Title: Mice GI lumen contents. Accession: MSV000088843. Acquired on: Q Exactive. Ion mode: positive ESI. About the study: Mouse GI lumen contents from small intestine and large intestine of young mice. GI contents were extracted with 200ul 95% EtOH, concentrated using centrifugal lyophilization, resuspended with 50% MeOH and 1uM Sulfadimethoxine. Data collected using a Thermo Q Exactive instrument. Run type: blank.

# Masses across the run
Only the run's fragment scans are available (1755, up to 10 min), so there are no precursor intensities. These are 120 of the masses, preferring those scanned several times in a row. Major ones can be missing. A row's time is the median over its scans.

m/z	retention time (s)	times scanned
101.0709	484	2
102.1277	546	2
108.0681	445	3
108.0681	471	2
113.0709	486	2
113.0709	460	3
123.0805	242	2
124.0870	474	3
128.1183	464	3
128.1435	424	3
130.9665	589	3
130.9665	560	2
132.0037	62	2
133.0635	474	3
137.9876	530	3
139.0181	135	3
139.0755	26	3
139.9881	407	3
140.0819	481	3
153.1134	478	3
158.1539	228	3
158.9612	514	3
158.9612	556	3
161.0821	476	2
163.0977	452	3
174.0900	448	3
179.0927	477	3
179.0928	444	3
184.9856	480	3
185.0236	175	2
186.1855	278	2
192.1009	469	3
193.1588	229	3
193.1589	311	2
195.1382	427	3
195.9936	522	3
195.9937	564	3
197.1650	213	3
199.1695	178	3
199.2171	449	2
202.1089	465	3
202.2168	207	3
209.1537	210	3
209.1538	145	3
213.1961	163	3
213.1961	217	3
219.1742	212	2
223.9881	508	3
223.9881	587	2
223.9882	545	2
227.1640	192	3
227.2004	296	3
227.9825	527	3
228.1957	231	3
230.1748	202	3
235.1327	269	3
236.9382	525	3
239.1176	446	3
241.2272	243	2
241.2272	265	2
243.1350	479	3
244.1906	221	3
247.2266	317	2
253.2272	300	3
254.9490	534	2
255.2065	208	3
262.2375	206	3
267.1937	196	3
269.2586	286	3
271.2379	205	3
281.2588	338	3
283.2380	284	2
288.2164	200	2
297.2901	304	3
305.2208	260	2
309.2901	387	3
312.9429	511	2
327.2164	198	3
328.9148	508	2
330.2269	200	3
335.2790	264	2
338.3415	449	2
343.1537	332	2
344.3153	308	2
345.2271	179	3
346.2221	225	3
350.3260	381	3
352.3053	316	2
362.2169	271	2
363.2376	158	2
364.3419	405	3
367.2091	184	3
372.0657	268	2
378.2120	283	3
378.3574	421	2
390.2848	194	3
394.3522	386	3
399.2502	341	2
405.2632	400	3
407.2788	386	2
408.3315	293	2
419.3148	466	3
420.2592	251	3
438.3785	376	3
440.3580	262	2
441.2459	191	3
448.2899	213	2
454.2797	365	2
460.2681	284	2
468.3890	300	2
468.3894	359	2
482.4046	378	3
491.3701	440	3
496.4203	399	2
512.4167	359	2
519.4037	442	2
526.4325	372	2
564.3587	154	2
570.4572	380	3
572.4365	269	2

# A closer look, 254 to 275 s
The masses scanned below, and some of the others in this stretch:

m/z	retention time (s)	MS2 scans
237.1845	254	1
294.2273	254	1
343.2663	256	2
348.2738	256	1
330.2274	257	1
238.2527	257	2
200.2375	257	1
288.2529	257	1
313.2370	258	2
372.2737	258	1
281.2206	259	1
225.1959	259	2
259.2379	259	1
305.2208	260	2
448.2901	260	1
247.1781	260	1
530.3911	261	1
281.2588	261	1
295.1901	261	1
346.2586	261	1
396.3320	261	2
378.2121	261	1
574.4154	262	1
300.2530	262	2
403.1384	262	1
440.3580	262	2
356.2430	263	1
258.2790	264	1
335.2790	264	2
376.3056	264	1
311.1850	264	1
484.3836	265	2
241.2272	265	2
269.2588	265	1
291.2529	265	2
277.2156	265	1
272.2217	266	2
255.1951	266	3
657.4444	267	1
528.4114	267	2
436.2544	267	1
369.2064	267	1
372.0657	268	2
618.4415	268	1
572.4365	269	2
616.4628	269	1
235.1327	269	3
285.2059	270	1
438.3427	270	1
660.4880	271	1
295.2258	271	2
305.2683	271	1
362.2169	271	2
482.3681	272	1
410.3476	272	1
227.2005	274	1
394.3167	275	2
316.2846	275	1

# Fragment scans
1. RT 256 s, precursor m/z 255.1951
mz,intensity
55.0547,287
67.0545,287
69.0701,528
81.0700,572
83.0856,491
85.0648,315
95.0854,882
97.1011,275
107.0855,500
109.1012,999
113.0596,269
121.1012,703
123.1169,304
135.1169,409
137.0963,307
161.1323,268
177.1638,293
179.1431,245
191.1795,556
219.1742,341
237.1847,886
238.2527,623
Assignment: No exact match. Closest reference: 8-hydroxy-8-(3-octyloxiran-2-yl)octanoic acid, CCCCCCCCC1OC1C(O)CCCCCCC(=O)O ([M+H-H2O]+ 297.2424), shifted by -42.0470 (-C3H6). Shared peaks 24, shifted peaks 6. That gives C15H27O3+. The scaffold is a hypothesis.
Peak formulas, by exact mass: 237.1847 C15H25O2+ (loss of H2O); 219.1742 C15H23O+ (loss of 2 H2O); 191.1795 C14H23+ (loss of CH2O2 + H2O); 179.1431 C12H19O+ (loss of C3H8O2); 161.1323 C12H17+; 137.0963 C9H13O+; 135.1169 C10H15+; 109.1012 C8H13+; 107.0855 C8H11+; 97.1011 C7H13+; 95.0854 C7H11+; 85.0648 C5H9O+; 83.0856 C6H11+; 81.0700 C6H9+; 69.0701 C5H9+; 67.0545 C5H7+; 55.0547 C4H7+

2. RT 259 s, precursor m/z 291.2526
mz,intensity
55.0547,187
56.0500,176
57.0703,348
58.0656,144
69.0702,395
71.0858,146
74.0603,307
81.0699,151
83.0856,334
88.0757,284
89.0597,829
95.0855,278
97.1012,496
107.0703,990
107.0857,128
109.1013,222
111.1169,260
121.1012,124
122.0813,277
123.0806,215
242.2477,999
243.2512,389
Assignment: Ion formula probably C16H35O4+. The call may need more than this one scan.
Possible structures for C16H34O4 [M+H]+ (probability): 2-[2-(2-decoxyethoxy)ethoxy]ethanol, CCCCCCCCCCOCCOCCOCCO: 13%; something else: 87%
Peak formulas, by exact mass: 123.0806 C8H11O+; 111.1169 C8H15+; 109.1013 C8H13+; 107.0857 C8H11+; 107.0703 C4H11O3+; 97.1012 C7H13+; 95.0855 C7H11+; 83.0856 C6H11+; 81.0699 C6H9+; 71.0858 C5H11+; 69.0702 C5H9+; 57.0703 C4H9+; 55.0547 C4H7+

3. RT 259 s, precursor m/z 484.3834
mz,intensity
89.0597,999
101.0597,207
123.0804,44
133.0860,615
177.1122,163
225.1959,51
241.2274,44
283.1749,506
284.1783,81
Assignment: Likely formula C24H50O8 ([M+NH4]+, ion C24H54NO8+).
Possible structures for C24H50O8 [M+NH4]+ (probability): OCCCCCCCCCCCCOCCOCCOCCOCCOCCOCCO: 26%; CCCCCCCCCCC(O)COCCOCCOCCOCCOCCOCCO: 6%; something else: 68%
Peak formulas, by exact mass: 283.1749 C12H27O7+; 177.1122 C8H17O4+; 133.0860 C6H13O3+; 123.0804 C8H11O+; 101.0597 C5H9O2+; 89.0597 C4H9O2+

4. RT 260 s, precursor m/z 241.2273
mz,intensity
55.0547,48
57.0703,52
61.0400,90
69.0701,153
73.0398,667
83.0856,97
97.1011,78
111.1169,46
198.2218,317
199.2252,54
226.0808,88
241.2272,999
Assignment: Ion formula C14H29N2O+; adduct and structure open.
Peak formulas, by exact mass: 241.2272 precursor; 198.2218 C13H28N+ (loss of HNCO); 111.1169 C8H15+; 97.1011 C7H13+; 83.0856 C6H11+; 73.0398 C2H5N2O+; 69.0701 C5H9+; 57.0703 C4H9+; 55.0547 C4H7+

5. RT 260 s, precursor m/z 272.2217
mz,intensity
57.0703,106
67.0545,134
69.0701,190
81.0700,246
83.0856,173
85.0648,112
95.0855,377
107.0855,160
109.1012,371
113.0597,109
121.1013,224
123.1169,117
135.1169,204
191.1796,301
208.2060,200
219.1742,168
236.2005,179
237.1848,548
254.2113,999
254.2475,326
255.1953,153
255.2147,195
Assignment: Ion formula C15H30NO3+; adduct and structure open.
Peak formulas, by exact mass: 255.1953 C15H27O3+ (loss of NH3); 254.2113 C15H28NO2+ (loss of H2O); 237.1848 C15H25O2+ (loss of H2O + NH3); 236.2005 C15H26NO+ (loss of 2 H2O); 219.1742 C15H23O+ (loss of 2 H2O + NH3); 208.2060 C14H26N+ (loss of CH2O2 + H2O); 191.1796 C14H23+; 135.1169 C10H15+; 113.0597 C6H9O2+; 109.1012 C8H13+; 107.0855 C8H11+; 95.0855 C7H11+; 85.0648 C5H9O+; 83.0856 C6H11+; 81.0700 C6H9+; 69.0701 C5H9+; 67.0545 C5H7+; 57.0703 C4H9+

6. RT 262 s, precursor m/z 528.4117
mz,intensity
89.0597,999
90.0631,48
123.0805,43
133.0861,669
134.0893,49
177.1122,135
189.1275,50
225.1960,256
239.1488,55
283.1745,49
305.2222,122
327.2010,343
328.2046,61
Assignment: Likely formula C26H54O9 ([M+NH4]+, ion C26H58NO9+).
Possible structures for C26H54O9 [M+NH4]+ (probability): CCCCCCCCCCC(O)COCCOCCOCCOCCOCCOCCOCCO: 15%; OCCCCCCCCCCCCOCCOCCOCCOCCOCCOCCOCCO (in silico): 5%; CCCCCCCCCCCC(O)OCCOCCOCCOCCOCCOCCOCCO (in silico): 3%; something else: 77%
Peak formulas, by exact mass: 327.2010 C14H31O8+; 283.1745 C12H27O7+; 239.1488 C10H23O6+; 189.1275 C13H17O+; 177.1122 C8H17O4+; 133.0861 C6H13O3+; 123.0805 C8H11O+; 89.0597 C4H9O2+

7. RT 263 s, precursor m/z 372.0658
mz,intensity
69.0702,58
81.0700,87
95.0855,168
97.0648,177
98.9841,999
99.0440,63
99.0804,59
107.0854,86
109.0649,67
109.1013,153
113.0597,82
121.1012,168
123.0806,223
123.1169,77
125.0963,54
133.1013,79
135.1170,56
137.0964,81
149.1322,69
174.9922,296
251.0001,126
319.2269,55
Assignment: Small ions: 149.1322 C11H17+, 137.0964 C9H13O+, 135.1170 C10H15+, 133.1013 C10H13+, 125.0963 C8H13O+, 123.0806 C8H11O+, 113.0597 C6H9O2+, 109.1013 C8H13+, 109.0649 C7H9O+, 107.0854 C8H11+, 99.0804 C6H11O+, 99.0440 C5H7O2+, 97.0648 C6H9O+, 95.0855 C7H11+, 81.0700 C6H9+, 69.0702 C5H9+. Candidate ion formulas, none certain: C15H19NO6PS+ 0.30. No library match.

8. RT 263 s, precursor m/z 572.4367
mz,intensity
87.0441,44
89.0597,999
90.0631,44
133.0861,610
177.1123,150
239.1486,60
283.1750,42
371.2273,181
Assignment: Likely formula C28H58O10 ([M+NH4]+, ion C28H62NO10+).
Possible structures for C28H58O10 [M+NH4]+ (probability): CCCCCCCCCCC(O)COCCOCCOCCOCCOCCOCCOCCOCCO: 19%; OCCCCCCCCCCCCOCCOCCOCCOCCOCCOCCOCCOCCO (in silico): 11%; something else: 70%
Peak formulas, by exact mass: 371.2273 C16H35O9+; 283.1750 C12H27O7+; 239.1486 C10H23O6+; 177.1123 C8H17O4+; 133.0861 C6H13O3+; 89.0597 C4H9O2+; 87.0441 C4H7O2+

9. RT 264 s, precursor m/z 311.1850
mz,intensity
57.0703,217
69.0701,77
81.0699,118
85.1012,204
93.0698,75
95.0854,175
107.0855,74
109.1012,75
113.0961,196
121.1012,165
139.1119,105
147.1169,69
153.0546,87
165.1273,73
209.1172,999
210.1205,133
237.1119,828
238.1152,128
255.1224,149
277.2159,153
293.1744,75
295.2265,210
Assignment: Likely formula C17H26O5 ([M+H]+, ion C17H27O5+).
Peak formulas, by exact mass: 293.1744 C17H25O4+ (loss of H2O); 255.1224 C13H19O5+ (loss of C4H8); 237.1119 C13H17O4+ (loss of C4H10O); 209.1172 C12H17O3+; 165.1273 C11H17O+; 153.0546 C8H9O3+; 147.1169 C11H15+; 139.1119 C9H15O+; 113.0961 C7H13O+; 109.1012 C8H13+; 107.0855 C8H11+; 95.0854 C7H11+; 93.0698 C7H9+; 85.1012 C6H13+; 81.0699 C6H9+; 69.0701 C5H9+; 57.0703 C4H9+

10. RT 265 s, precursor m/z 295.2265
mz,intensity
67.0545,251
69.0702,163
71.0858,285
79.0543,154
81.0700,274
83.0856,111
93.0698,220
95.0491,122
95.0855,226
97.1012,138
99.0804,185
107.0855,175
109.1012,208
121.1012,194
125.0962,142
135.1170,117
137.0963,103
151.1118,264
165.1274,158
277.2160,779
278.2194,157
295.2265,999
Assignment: Ion formula C18H31O3+; adduct and structure open.
Peak formulas, by exact mass: 295.2265 precursor; 277.2160 C18H29O2+ (loss of H2O); 165.1274 C11H17O+; 151.1118 C10H15O+; 137.0963 C9H13O+; 135.1170 C10H15+; 125.0962 C8H13O+; 109.1012 C8H13+; 107.0855 C8H11+; 99.0804 C6H11O+; 97.1012 C7H13+; 95.0855 C7H11+; 95.0491 C6H7O+; 93.0698 C7H9+; 83.0856 C6H11+; 81.0700 C6H9+; 79.0543 C6H7+; 71.0858 C5H11+; 69.0702 C5H9+; 67.0545 C5H7+

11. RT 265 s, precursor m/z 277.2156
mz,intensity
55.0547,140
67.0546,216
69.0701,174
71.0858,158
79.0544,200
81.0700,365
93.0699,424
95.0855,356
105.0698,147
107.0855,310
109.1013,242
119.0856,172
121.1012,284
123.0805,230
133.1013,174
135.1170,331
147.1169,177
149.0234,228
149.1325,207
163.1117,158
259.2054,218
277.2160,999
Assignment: Ion formula C18H29O2+; adduct and structure open.
Peak formulas, by exact mass: 277.2160 precursor; 259.2054 C18H27O+ (loss of H2O); 163.1117 C11H15O+; 149.1325 C11H17+; 147.1169 C11H15+; 135.1170 C10H15+; 133.1013 C10H13+; 123.0805 C8H11O+; 119.0856 C9H11+; 109.1013 C8H13+; 107.0855 C8H11+; 105.0698 C8H9+; 95.0855 C7H11+; 93.0699 C7H9+; 81.0700 C6H9+; 79.0544 C6H7+; 71.0858 C5H11+; 69.0701 C5H9+; 67.0546 C5H7+; 55.0547 C4H7+

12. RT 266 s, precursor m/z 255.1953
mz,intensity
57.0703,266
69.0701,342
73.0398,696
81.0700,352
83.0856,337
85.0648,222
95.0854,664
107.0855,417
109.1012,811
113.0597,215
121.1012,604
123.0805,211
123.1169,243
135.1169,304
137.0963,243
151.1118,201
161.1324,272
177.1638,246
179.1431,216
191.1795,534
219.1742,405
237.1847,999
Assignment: Likely formula C15H26O3 ([M+H]+, ion C15H27O3+).
Peak formulas, by exact mass: 237.1847 C15H25O2+ (loss of H2O); 219.1742 C15H23O+ (loss of 2 H2O); 191.1795 C14H23+ (loss of CH2O2 + H2O); 179.1431 C12H19O+ (loss of C3H8O2); 177.1638 C13H21+ (loss of C2H6O3); 161.1324 C12H17+; 151.1118 C10H15O+; 137.0963 C9H13O+; 135.1169 C10H15+; 123.0805 C8H11O+; 113.0597 C6H9O2+; 109.1012 C8H13+; 107.0855 C8H11+; 95.0854 C7H11+; 85.0648 C5H9O+; 83.0856 C6H11+; 81.0700 C6H9+; 69.0701 C5H9+; 57.0703 C4H9+

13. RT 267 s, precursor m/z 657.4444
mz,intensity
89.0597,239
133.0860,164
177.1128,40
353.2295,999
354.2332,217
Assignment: Small ions: 133.0860 C6H13O3+, 89.0597 C4H9O2+. No formula scored well. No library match.

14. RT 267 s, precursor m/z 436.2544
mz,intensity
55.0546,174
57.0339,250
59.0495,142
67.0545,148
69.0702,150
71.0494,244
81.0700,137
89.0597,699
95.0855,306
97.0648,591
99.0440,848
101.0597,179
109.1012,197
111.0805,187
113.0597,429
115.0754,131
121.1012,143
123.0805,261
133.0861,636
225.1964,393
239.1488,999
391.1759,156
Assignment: Likely formula C20H34O9 ([M+NH4]+, ion C20H38NO9+).
Peak formulas, by exact mass: 239.1488 C10H23O6+; 133.0861 C6H13O3+; 123.0805 C8H11O+; 115.0754 C6H11O2+; 113.0597 C6H9O2+; 111.0805 C7H11O+; 109.1012 C8H13+; 101.0597 C5H9O2+; 99.0440 C5H7O2+; 97.0648 C6H9O+; 95.0855 C7H11+; 89.0597 C4H9O2+; 81.0700 C6H9+; 71.0494 C4H7O+; 69.0702 C5H9+; 67.0545 C5H7+; 59.0495 C3H7O+; 57.0339 C3H5O+; 55.0546 C4H7+

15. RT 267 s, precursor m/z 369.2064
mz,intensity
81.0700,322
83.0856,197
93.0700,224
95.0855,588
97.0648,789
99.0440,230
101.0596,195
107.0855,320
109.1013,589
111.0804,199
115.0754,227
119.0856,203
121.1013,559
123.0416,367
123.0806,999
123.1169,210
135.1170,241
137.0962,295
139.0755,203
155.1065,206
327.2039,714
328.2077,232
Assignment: Small ions: 155.1065 C9H15O2+, 139.0755 C8H11O2+, 137.0962 C9H13O+, 135.1170 C10H15+, 123.0806 C8H11O+, 119.0856 C9H11+, 115.0754 C6H11O2+, 111.0804 C7H11O+, 109.1013 C8H13+, 107.0855 C8H11+, 101.0596 C5H9O2+, 99.0440 C5H7O2+, 97.0648 C6H9O+, 95.0855 C7H11+, 93.0700 C7H9+, 83.0856 C6H11+, 81.0700 C6H9+. No formula scored well. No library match.

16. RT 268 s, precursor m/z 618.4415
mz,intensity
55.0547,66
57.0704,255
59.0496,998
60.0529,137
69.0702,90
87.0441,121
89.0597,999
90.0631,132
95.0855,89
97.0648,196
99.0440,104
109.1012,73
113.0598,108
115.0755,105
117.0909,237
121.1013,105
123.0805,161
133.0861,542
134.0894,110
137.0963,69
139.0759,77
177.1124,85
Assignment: Ion formula probably C29H64NO12+. The call may need more than this one scan.
Peak formulas, by exact mass: 177.1124 C8H17O4+; 139.0759 C8H11O2+; 137.0963 C9H13O+; 133.0861 C6H13O3+; 123.0805 C8H11O+; 117.0909 C6H13O2+; 115.0755 C6H11O2+; 113.0598 C6H9O2+; 109.1012 C8H13+; 99.0440 C5H7O2+; 97.0648 C6H9O+; 95.0855 C7H11+; 89.0597 C4H9O2+; 87.0441 C4H7O2+; 69.0702 C5H9+; 59.0496 C3H7O+; 57.0704 C4H9+; 55.0547 C4H7+

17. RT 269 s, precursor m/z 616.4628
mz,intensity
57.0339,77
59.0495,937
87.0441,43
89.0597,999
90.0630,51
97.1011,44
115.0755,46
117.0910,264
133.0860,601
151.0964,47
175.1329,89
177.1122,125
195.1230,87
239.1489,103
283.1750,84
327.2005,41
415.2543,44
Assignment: Small ions: 133.0860 C6H13O3+, 117.0910 C6H13O2+, 89.0597 C4H9O2+, 59.0495 C3H7O+, 57.0339 C3H5O+. No formula scored well. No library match. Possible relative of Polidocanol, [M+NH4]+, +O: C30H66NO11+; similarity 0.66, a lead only.

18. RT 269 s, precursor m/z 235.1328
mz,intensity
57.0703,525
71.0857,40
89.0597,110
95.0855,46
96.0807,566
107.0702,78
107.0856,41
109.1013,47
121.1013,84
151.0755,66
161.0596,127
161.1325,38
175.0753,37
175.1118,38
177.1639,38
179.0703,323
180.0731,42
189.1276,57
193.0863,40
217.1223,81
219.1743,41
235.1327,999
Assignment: Ion formula C14H19O3+; adduct and structure open.
Peak formulas, by exact mass: 235.1327 precursor; 217.1223 C14H17O2+ (loss of H2O); 193.0863 C11H13O3+ (loss of C3H6); 189.1276 C13H17O+ (loss of CH2O2); 179.0703 C10H11O3+ (loss of C4H8); 175.1118 C12H15O+ (loss of C2H4O2); 175.0753 C11H11O2+ (loss of C3H8O); 161.1325 C12H17+ (loss of C2H2O3); 161.0596 C10H9O2+ (loss of C4H10O); 151.0755 C9H11O2+ (loss of C5H8O); 109.1013 C8H13+; 107.0856 C8H11+; 107.0702 C4H11O3+; 95.0855 C7H11+; 71.0857 C5H11+; 57.0703 C4H9+

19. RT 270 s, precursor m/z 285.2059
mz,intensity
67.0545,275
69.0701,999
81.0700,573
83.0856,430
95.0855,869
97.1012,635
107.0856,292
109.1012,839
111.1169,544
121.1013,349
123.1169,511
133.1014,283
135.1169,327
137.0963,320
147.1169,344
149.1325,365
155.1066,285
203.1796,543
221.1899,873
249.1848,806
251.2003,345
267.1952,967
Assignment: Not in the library, but it fragments like Neodihydroprotolichesterinic acid (CC1C(=O)OC(CCCCCCCCCC(C)(C)C)C1C(=O)O) offset by -42.0470 = -C3H6. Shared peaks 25, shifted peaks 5. So [M+H]+ of C16H28O4. Treat the relationship as a lead only.
Peak formulas, by exact mass: 267.1952 C16H27O3+ (loss of H2O); 249.1848 C16H25O2+ (loss of 2 H2O); 221.1899 C15H25O+ (loss of CH2O2 + H2O); 203.1796 C15H23+; 147.1169 C11H15+; 137.0963 C9H13O+; 135.1169 C10H15+; 133.1014 C10H13+; 111.1169 C8H15+; 109.1012 C8H13+; 107.0856 C8H11+; 97.1012 C7H13+; 95.0855 C7H11+; 83.0856 C6H11+; 81.0700 C6H9+; 69.0701 C5H9+; 67.0545 C5H7+

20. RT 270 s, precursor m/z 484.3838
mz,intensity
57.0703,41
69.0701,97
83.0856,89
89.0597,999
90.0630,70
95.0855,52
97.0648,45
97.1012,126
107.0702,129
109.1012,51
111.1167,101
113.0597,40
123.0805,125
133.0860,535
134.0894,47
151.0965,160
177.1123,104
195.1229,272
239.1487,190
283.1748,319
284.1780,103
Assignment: Likely formula C24H50O8 ([M+NH4]+, ion C24H54NO8+).
Possible structures for C24H50O8 [M+NH4]+ (probability): OCCCCCCCCCCCCOCCOCCOCCOCCOCCOCCO: 26%; CCCCCCCCCCC(O)COCCOCCOCCOCCOCCOCCO: 6%; something else: 68%
Peak formulas, by exact mass: 283.1748 C12H27O7+; 239.1487 C10H23O6+; 195.1229 C8H19O5+; 177.1123 C8H17O4+; 151.0965 C6H15O4+; 133.0860 C6H13O3+; 123.0805 C8H11O+; 113.0597 C6H9O2+; 111.1167 C8H15+; 109.1012 C8H13+; 107.0702 C4H11O3+; 97.1012 C7H13+; 97.0648 C6H9O+; 95.0855 C7H11+; 89.0597 C4H9O2+; 83.0856 C6H11+; 69.0701 C5H9+; 57.0703 C4H9+

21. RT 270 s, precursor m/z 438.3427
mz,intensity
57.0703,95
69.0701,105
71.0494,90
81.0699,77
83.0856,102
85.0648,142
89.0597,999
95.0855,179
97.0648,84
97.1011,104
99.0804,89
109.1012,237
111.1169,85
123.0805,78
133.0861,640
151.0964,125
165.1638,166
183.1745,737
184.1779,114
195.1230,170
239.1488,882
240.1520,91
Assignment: Likely formula C22H44O7 ([M+NH4]+, ion C22H48NO7+).
Peak formulas, by exact mass: 239.1488 C10H23O6+; 195.1230 C8H19O5+; 183.1745 C12H23O+; 165.1638 C12H21+; 151.0964 C6H15O4+; 133.0861 C6H13O3+; 123.0805 C8H11O+; 111.1169 C8H15+; 109.1012 C8H13+; 99.0804 C6H11O+; 97.1011 C7H13+; 97.0648 C6H9O+; 95.0855 C7H11+; 89.0597 C4H9O2+; 85.0648 C5H9O+; 83.0856 C6H11+; 81.0699 C6H9+; 71.0494 C4H7O+; 69.0701 C5H9+; 57.0703 C4H9+

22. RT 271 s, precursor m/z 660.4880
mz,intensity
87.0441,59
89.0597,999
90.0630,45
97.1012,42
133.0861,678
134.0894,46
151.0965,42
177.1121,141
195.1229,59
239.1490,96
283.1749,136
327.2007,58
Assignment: Likely formula C32H66O12 ([M+NH4]+, ion C32H70NO12+).
Peak formulas, by exact mass: 327.2007 C14H31O8+; 283.1749 C12H27O7+; 239.1490 C10H23O6+; 195.1229 C8H19O5+; 177.1121 C8H17O4+; 151.0965 C6H15O4+; 133.0861 C6H13O3+; 97.1012 C7H13+; 89.0597 C4H9O2+; 87.0441 C4H7O2+

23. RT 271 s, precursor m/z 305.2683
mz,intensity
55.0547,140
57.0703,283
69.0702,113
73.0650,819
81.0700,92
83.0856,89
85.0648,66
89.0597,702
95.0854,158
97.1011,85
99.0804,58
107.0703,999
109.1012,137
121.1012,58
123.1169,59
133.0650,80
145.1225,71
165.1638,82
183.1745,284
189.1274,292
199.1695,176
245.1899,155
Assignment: Likely formula C17H36O4 ([M+H]+, ion C17H37O4+).
Peak formulas, by exact mass: 165.1638 C12H21+; 145.1225 C8H17O2+; 109.1012 C8H13+; 107.0703 C4H11O3+; 99.0804 C6H11O+; 97.1011 C7H13+; 95.0854 C7H11+; 85.0648 C5H9O+; 83.0856 C6H11+; 81.0700 C6H9+; 73.0650 C4H9O+; 69.0702 C5H9+; 57.0703 C4H9+; 55.0547 C4H7+

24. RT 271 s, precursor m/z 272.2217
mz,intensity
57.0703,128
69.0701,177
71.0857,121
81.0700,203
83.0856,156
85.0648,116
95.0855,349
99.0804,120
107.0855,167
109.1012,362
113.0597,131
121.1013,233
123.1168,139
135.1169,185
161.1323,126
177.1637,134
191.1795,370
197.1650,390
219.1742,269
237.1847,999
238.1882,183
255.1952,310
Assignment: Appears at about the same time as scan 12, and the two masses fit one molecule, C15H26O3, as [M+H]+ there and [M+NH4]+ here. So this ion is probably C15H30NO3+.
Peak formulas, by exact mass: 255.1952 C15H27O3+ (loss of NH3); 237.1847 C15H25O2+ (loss of H2O + NH3); 219.1742 C15H23O+ (loss of 2 H2O + NH3); 191.1795 C14H23+; 177.1637 C13H21+; 161.1323 C12H17+; 135.1169 C10H15+; 113.0597 C6H9O2+; 109.1012 C8H13+; 107.0855 C8H11+; 99.0804 C6H11O+; 95.0855 C7H11+; 85.0648 C5H9O+; 83.0856 C6H11+; 81.0700 C6H9+; 71.0857 C5H11+; 69.0701 C5H9+; 57.0703 C4H9+

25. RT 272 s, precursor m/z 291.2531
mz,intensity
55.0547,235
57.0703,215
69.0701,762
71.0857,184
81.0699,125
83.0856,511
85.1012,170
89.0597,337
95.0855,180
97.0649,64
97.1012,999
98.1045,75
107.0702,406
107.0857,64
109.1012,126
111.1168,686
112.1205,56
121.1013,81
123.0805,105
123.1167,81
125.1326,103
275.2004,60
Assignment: Likely formula C16H34O4 ([M+H]+, ion C16H35O4+).
Peak formulas, by exact mass: 125.1326 C9H17+; 123.0805 C8H11O+; 111.1168 C8H15+; 109.1012 C8H13+; 107.0857 C8H11+; 107.0702 C4H11O3+; 97.1012 C7H13+; 97.0649 C6H9O+; 95.0855 C7H11+; 85.1012 C6H13+; 83.0856 C6H11+; 81.0699 C6H9+; 71.0857 C5H11+; 69.0701 C5H9+; 57.0703 C4H9+; 55.0547 C4H7+

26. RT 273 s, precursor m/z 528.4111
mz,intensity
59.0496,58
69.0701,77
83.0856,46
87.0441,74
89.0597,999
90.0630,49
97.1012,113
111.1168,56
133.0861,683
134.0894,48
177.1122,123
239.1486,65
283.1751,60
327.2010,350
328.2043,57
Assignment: Likely formula C26H54O9 ([M+NH4]+, ion C26H58NO9+).
Possible structures for C26H54O9 [M+NH4]+ (probability): CCCCCCCCCCC(O)COCCOCCOCCOCCOCCOCCOCCO: 15%; OCCCCCCCCCCCCOCCOCCOCCOCCOCCOCCOCCO (in silico): 5%; CCCCCCCCCCCC(O)OCCOCCOCCOCCOCCOCCOCCO (in silico): 3%; something else: 77%
Peak formulas, by exact mass: 327.2010 C14H31O8+; 283.1751 C12H27O7+; 239.1486 C10H23O6+; 177.1122 C8H17O4+; 133.0861 C6H13O3+; 111.1168 C8H15+; 97.1012 C7H13+; 89.0597 C4H9O2+; 87.0441 C4H7O2+; 83.0856 C6H11+; 69.0701 C5H9+; 59.0496 C3H7O+

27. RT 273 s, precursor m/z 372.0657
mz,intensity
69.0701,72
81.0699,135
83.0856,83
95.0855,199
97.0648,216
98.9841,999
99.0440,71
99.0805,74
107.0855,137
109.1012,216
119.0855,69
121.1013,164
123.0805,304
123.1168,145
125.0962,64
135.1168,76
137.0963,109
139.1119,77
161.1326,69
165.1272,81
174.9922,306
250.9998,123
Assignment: Reads as inorganic or metal-containing ion. This scan alone may not settle the call.

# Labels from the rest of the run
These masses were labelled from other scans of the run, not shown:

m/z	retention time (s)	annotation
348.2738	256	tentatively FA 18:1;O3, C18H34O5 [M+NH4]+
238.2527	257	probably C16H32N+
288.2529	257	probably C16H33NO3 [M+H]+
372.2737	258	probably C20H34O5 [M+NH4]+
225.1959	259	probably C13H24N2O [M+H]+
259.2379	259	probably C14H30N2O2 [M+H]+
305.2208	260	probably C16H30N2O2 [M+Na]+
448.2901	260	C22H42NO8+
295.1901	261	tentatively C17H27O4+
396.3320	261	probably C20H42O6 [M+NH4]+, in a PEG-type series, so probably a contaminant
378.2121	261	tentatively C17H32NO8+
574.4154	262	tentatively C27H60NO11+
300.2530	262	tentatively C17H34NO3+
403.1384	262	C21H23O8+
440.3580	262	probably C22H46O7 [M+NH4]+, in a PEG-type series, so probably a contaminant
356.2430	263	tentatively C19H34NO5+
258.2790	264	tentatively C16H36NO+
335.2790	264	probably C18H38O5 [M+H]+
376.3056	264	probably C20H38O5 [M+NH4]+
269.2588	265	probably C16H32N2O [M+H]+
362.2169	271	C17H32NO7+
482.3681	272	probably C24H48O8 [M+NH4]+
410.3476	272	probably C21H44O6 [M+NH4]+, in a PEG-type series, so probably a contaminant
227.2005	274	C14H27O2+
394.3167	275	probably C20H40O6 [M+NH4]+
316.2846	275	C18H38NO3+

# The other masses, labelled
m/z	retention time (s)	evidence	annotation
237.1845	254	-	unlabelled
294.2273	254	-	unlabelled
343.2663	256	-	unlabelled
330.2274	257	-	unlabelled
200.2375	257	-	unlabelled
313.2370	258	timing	probably [M+H-H2O]+ of the molecule that gives 348.2738 (tentatively FA 18:1;O3)
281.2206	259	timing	probably [M+Na]+ of the molecule that gives 259.2379 (C14H30N2O2)
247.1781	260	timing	probably [M+Na]+ of the molecule that gives 225.1959 (C13H24N2O)
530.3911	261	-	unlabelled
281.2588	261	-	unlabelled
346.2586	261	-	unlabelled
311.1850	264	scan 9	probably C17H26O5 [M+H]+
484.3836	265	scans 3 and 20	probably C24H50O8 [M+NH4]+, in a PEG-type series, so probably a contaminant
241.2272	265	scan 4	C14H29N2O+
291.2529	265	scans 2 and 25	probably C16H34O4 [M+H]+
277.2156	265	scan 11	C18H29O2+
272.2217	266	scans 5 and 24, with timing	probably [M+NH4]+ of the molecule that gives 255.1951 (C15H26O3)
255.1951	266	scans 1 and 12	probably C15H26O3 [M+H]+
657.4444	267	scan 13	unlabelled
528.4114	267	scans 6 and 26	probably C26H54O9 [M+NH4]+, in a PEG-type series, so probably a contaminant
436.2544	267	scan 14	probably C20H34O9 [M+NH4]+
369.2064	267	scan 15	unlabelled
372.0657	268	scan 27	probably an inorganic or metal-containing ion
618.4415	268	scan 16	tentatively C29H64NO12+
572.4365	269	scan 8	probably C28H58O10 [M+NH4]+, in a PEG-type series, so probably a contaminant
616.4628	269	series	likely an ethoxylated polymer, in a series 44.026 Da apart in neutral mass
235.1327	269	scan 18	C14H19O3+
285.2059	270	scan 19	probably C16H28O4 [M+H]+
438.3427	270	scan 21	probably C22H44O7 [M+NH4]+
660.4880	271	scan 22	probably C32H66O12 [M+NH4]+, in a PEG-type series, so probably a contaminant
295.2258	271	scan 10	C18H31O3+
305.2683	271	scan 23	probably C17H36O4 [M+H]+

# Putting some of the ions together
- At 256 s, 2 masses probably come from one molecule, tentatively FA 18:1;O3 (C18H34O5): 348.2738 [M+NH4]+ and 313.2370 [M+H-H2O]+.
- At 259 s, 2 masses probably come from one molecule, C13H24N2O: 225.1959 [M+H]+ and 247.1781 [M+Na]+.
- At 259 s, 2 masses probably come from one molecule, C14H30N2O2: 259.2379 [M+H]+ and 281.2206 [M+Na]+.
- At 266 s, 2 masses probably come from one molecule, C15H26O3: 255.1951 [M+H]+ and 272.2217 [M+NH4]+.